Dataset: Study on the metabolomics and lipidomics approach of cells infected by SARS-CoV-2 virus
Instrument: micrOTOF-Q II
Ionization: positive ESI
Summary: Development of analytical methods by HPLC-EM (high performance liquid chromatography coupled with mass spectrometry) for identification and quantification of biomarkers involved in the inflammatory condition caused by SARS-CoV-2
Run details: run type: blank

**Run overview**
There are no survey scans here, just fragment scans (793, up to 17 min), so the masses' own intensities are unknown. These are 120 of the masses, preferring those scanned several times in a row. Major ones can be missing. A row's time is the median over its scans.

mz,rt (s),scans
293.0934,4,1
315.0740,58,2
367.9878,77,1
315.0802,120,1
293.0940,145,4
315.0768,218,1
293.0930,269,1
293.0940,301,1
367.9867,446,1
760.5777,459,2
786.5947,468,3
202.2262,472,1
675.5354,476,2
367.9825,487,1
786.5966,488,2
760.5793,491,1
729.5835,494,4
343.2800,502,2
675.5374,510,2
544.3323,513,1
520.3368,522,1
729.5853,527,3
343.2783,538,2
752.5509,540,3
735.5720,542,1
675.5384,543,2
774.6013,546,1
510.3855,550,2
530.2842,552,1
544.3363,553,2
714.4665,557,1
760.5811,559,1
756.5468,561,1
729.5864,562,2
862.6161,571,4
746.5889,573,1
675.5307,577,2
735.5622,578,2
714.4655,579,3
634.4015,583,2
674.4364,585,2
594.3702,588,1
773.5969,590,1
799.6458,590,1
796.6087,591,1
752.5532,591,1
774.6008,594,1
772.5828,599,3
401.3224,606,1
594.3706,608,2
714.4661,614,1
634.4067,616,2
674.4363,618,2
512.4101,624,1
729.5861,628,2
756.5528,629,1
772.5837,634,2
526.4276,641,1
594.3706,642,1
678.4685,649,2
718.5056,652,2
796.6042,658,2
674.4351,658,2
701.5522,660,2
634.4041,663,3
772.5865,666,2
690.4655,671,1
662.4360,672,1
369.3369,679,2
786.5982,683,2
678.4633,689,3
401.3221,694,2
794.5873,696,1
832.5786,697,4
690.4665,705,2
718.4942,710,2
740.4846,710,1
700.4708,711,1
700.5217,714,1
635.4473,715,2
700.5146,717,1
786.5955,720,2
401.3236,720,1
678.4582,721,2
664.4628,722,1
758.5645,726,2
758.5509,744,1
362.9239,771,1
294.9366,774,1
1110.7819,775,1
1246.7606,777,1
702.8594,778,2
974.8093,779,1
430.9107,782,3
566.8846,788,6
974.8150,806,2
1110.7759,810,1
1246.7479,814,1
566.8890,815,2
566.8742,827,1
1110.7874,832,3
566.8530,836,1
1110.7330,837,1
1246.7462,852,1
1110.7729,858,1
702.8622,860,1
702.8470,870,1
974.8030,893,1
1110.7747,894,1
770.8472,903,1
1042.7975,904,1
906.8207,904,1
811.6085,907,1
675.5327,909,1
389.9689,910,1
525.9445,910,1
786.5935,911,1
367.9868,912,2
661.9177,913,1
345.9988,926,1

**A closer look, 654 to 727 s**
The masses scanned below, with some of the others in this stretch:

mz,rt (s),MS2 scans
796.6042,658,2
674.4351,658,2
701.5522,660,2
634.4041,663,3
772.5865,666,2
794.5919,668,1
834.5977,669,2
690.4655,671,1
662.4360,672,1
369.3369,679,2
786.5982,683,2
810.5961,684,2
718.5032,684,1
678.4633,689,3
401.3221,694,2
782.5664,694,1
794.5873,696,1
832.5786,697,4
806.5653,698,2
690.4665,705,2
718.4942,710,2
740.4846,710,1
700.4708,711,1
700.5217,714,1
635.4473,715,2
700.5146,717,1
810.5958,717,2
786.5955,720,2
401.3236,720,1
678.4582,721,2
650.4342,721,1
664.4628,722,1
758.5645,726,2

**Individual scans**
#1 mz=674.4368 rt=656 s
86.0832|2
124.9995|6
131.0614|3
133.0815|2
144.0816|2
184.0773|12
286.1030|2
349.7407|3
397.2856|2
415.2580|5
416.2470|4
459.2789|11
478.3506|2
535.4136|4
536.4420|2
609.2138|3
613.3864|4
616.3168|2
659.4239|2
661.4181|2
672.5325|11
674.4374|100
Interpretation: Tentative composition C35H65NO9P+. This scan alone may not settle the call.

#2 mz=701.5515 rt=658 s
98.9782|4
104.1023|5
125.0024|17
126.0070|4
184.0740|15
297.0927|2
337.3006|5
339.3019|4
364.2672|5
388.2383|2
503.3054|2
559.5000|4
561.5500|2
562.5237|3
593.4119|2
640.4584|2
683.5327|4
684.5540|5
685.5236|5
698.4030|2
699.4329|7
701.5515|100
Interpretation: Tentative composition C39H78N2O6P+. Estimated probability 0.81. Class: Sphingolipids.
Peaks: 701.5515 C39H78N2O6P+ precursor; 685.5236 C38H74N2O6P+; 339.3019 C25H39+

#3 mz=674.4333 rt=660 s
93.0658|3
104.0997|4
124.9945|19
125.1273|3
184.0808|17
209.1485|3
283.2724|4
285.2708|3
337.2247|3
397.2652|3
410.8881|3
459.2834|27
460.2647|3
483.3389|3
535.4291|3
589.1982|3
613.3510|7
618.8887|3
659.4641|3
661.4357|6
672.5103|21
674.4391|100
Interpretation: Tentatively the lipid PS 29:1 (C35H66NO10P, [M+H-H2O]+). This scan alone may not settle the call. Estimated probability 0.69.
Peaks: 674.4391 C35H65NO9P+ precursor; 535.4291 C33H59O5+; 483.3389 C24H52O7P+; 460.2647 C19H43NO9P+; 459.2834 C24H44O6P+; 337.2247 C19H31NO4+•; 184.0808 C5H14NO6+

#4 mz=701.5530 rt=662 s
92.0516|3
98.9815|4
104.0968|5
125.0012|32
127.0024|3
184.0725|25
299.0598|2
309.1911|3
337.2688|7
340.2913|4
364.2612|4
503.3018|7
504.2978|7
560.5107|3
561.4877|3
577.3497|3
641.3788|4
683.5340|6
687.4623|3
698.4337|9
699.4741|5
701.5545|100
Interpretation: SM 34:2;O2, C39H77N2O6P, [M+H]+; sphingomyelin by its class-specific fragments.
Peaks: 701.5545 C39H78N2O6P+ precursor; 560.5107 C33H71NO3P+; 309.1911 C13H30N2O4P+; 184.0725 C5H15NO4P+

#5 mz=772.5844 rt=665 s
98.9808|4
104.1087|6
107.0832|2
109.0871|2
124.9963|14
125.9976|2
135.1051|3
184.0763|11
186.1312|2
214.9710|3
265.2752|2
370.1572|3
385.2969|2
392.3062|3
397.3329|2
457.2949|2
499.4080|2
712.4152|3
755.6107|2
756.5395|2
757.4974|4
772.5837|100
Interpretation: Tentative composition C43H83NO8P+. This scan alone may not settle the call.

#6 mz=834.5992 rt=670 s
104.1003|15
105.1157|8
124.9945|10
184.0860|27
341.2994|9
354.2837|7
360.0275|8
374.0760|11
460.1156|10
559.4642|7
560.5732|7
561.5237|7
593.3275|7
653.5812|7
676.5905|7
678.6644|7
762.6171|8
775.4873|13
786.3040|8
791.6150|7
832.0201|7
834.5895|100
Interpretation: Tentative composition C48H85NO8P+. This scan alone may not settle the call.

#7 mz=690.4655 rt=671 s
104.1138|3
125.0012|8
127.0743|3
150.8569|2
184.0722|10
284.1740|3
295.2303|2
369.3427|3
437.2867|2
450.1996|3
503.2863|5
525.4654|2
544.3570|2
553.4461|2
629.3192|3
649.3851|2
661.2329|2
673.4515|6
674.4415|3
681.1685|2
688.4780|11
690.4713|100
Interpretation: Tentative composition C36H69NO9P+.

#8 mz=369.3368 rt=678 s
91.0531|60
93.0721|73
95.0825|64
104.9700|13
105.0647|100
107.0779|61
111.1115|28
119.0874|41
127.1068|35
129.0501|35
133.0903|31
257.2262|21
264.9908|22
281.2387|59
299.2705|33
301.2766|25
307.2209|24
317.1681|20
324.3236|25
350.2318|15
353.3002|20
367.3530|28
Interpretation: Mass differences fit C5H8 to 301.2766. Low-mass fragments fit 105.0647 C3H9N2O2+, 91.0531 C7H7+.

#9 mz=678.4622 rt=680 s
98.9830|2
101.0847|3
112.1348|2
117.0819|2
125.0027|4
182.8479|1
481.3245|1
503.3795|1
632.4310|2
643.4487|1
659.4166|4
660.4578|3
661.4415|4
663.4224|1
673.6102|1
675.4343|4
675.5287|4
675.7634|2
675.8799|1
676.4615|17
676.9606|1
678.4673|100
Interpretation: Tentative composition C35H69NO9P+. This scan alone may not settle the call.

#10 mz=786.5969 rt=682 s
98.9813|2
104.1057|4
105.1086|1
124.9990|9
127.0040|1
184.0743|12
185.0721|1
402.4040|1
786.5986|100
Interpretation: Composition C44H85NO8P+; not identified further. Estimated probability 1.00. Class: Glycerophospholipids.
Peaks: 786.5986 C44H85NO8P+ precursor; 104.1057 C5H14NO+

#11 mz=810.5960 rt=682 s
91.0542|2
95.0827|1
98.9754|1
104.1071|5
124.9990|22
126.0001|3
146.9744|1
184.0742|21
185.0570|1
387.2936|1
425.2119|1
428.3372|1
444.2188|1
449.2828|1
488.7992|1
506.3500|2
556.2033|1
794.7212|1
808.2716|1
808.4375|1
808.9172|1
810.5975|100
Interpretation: Lipid PC 38:4 (C46H84NO8P, [M+H]+); chains and positions are not fixed. Estimated probability 0.95.
Peaks: 810.5975 C46H85NO8P+ precursor; 185.0570 C5H14O5P+; 104.1071 C5H14NO+; 91.0542 C7H7+

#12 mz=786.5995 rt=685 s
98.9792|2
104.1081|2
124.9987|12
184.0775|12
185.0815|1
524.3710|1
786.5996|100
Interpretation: Composition C44H85NO8P+; not identified further.

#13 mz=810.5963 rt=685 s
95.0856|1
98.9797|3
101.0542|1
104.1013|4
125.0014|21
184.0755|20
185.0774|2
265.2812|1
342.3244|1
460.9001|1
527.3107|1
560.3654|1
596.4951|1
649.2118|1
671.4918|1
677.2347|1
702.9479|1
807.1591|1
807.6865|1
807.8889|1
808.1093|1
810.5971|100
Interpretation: Lipid PC 38:4 (C46H84NO8P, [M+H]+); chains and positions are not fixed. Estimated probability 0.95.
Peaks: 810.5971 C46H85NO8P+ precursor; 596.4951 C32H71NO6P+; 560.3654 C29H55NO7P+; 527.3107 C28H48O7P+; 184.0755 C12H10NO+; 95.0856 C7H11+

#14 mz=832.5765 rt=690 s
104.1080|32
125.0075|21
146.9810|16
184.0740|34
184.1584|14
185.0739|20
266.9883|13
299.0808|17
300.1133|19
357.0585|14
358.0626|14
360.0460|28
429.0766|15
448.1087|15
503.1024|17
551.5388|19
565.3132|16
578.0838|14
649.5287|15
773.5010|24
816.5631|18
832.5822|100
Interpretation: Composition C46H84NNaO8P+; not identified further. This ion alone may not settle the call.

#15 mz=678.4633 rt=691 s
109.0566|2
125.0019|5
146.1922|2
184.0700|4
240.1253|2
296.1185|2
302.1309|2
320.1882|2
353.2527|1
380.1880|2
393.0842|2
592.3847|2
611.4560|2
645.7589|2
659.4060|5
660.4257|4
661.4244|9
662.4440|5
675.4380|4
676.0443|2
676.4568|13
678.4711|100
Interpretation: Tentative composition C35H69NO9P+. This scan alone may not settle the call.

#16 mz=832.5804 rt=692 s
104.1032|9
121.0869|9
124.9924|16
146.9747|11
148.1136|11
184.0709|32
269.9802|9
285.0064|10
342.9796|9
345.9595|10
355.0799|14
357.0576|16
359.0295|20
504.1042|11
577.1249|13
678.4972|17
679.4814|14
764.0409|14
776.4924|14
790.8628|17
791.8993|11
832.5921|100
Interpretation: phosphatidylcholine; PC 40:7; C48H82NO8P; [M+H]+.
Peaks: 121.0869 C8H11N+•

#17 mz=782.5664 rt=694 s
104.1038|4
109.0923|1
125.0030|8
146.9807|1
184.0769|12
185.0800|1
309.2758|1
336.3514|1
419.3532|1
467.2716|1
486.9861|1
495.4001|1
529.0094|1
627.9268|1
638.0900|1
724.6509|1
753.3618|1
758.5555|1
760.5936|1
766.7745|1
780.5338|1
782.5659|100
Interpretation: Composition C44H81NO8P+; not identified further.

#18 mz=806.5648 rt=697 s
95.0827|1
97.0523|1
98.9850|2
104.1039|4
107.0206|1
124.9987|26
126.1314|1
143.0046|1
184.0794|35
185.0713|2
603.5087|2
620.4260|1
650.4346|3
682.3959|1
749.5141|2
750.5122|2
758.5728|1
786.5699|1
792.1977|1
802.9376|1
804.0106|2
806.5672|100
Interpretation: Composition C46H81NO8P+; not identified further.

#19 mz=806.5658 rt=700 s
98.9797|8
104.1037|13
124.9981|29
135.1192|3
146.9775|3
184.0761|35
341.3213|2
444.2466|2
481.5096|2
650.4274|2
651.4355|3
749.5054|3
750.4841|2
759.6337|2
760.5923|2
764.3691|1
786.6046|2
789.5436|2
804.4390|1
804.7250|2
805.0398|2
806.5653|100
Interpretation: Tentative composition C46H81NO8P+. This scan alone may not settle the call.

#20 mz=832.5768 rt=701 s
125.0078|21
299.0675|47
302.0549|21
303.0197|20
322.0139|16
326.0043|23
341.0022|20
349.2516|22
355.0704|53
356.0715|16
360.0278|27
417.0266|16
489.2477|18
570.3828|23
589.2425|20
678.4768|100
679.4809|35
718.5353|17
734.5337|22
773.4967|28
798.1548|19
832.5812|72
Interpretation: Composition C46H84NNaO8P+; not identified further. This ion alone may not settle the call.

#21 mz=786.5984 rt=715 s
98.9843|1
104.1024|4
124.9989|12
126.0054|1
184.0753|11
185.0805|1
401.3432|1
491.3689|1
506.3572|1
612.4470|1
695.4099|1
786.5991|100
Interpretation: Composition C44H85NO8P+; not identified further. Estimated probability 1.00. Class: Glycerophospholipids.
Peaks: 786.5991 C44H85NO8P+ precursor; 506.3572 C26H53NO6P+; 491.3689 C30H51O5+; 184.0753 C12H10NO+; 98.9843 H4O4P+

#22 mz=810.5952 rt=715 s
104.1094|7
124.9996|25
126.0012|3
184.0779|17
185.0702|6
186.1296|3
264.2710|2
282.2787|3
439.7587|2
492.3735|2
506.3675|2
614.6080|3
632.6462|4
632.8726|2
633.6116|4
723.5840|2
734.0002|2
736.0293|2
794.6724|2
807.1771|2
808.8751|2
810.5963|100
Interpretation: C46H85NO8P+; most likely C46H84NO8P as [M+H]+. No structure assigned.

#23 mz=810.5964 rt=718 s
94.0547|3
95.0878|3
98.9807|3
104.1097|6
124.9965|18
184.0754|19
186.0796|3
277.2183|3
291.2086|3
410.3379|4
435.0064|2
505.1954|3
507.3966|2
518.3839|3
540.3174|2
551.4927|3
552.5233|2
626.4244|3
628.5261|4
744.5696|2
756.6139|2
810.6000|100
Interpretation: C46H85NO8P+; most likely C46H84NO8P as [M+H]+. No structure assigned.

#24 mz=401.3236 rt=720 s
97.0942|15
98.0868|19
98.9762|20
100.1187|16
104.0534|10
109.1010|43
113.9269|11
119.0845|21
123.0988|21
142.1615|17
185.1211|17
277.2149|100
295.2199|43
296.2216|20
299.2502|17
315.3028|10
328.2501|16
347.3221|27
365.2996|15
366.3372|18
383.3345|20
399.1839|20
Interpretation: Low-mass fragments fit 119.0845 C9H11+, 109.1010 C8H13+.

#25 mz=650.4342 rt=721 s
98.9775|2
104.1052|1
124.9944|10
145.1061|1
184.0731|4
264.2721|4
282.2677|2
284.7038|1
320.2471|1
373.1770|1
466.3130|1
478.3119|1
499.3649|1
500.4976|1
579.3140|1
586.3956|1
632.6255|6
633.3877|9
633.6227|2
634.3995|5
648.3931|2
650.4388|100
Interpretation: Tentative composition C33H65NO9P+.

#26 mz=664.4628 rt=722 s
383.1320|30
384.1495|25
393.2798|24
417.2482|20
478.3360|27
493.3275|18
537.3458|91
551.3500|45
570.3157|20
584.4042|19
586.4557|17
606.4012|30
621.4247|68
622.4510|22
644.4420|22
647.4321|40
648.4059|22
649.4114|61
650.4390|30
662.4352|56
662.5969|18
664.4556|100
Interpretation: Mass differences fit C2H2O to 622.4510.

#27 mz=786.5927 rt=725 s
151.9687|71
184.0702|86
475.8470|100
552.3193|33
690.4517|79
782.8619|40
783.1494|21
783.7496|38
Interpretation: Tentative composition C44H85NO8P+.

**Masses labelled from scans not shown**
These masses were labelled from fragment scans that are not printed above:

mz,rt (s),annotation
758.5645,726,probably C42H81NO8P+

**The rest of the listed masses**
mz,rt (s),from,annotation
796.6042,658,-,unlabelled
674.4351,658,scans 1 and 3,"tentatively PS 29:1, C35H66NO10P [M+H-H2O]+"
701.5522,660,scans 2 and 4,"SM 34:2;O2, C39H77N2O6P [M+H]+"
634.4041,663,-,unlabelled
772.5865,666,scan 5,tentatively C43H83NO8P+
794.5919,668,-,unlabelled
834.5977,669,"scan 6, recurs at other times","tentatively C48H85NO8P+ (perhaps background, or a peak's tail)"
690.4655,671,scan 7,tentatively C36H69NO9P+
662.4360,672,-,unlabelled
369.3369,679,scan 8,unlabelled
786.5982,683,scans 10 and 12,C44H85NO8P+
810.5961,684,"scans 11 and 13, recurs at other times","PC 38:4, C46H84NO8P [M+H]+ (perhaps background, or a peak's tail)"
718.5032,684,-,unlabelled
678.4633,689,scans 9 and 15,tentatively C35H69NO9P+
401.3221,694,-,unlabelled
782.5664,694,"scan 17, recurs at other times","probably C44H81NO8P+ (perhaps background, or a peak's tail)"
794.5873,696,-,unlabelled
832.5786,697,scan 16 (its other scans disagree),"PC 40:7, C48H82NO8P [M+H]+"
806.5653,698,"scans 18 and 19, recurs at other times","probably C46H81NO8P+ (perhaps background, or a peak's tail)"
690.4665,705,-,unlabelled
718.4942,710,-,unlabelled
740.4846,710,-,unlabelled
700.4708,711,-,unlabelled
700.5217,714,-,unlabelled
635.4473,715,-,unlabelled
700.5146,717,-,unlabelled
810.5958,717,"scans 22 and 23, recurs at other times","probably C46H84NO8P [M+H]+ (perhaps background, or a peak's tail)"
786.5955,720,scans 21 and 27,C44H85NO8P+
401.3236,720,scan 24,unlabelled
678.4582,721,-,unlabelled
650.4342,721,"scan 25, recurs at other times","tentatively C33H65NO9P+ (perhaps background, or a peak's tail)"
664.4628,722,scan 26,unlabelled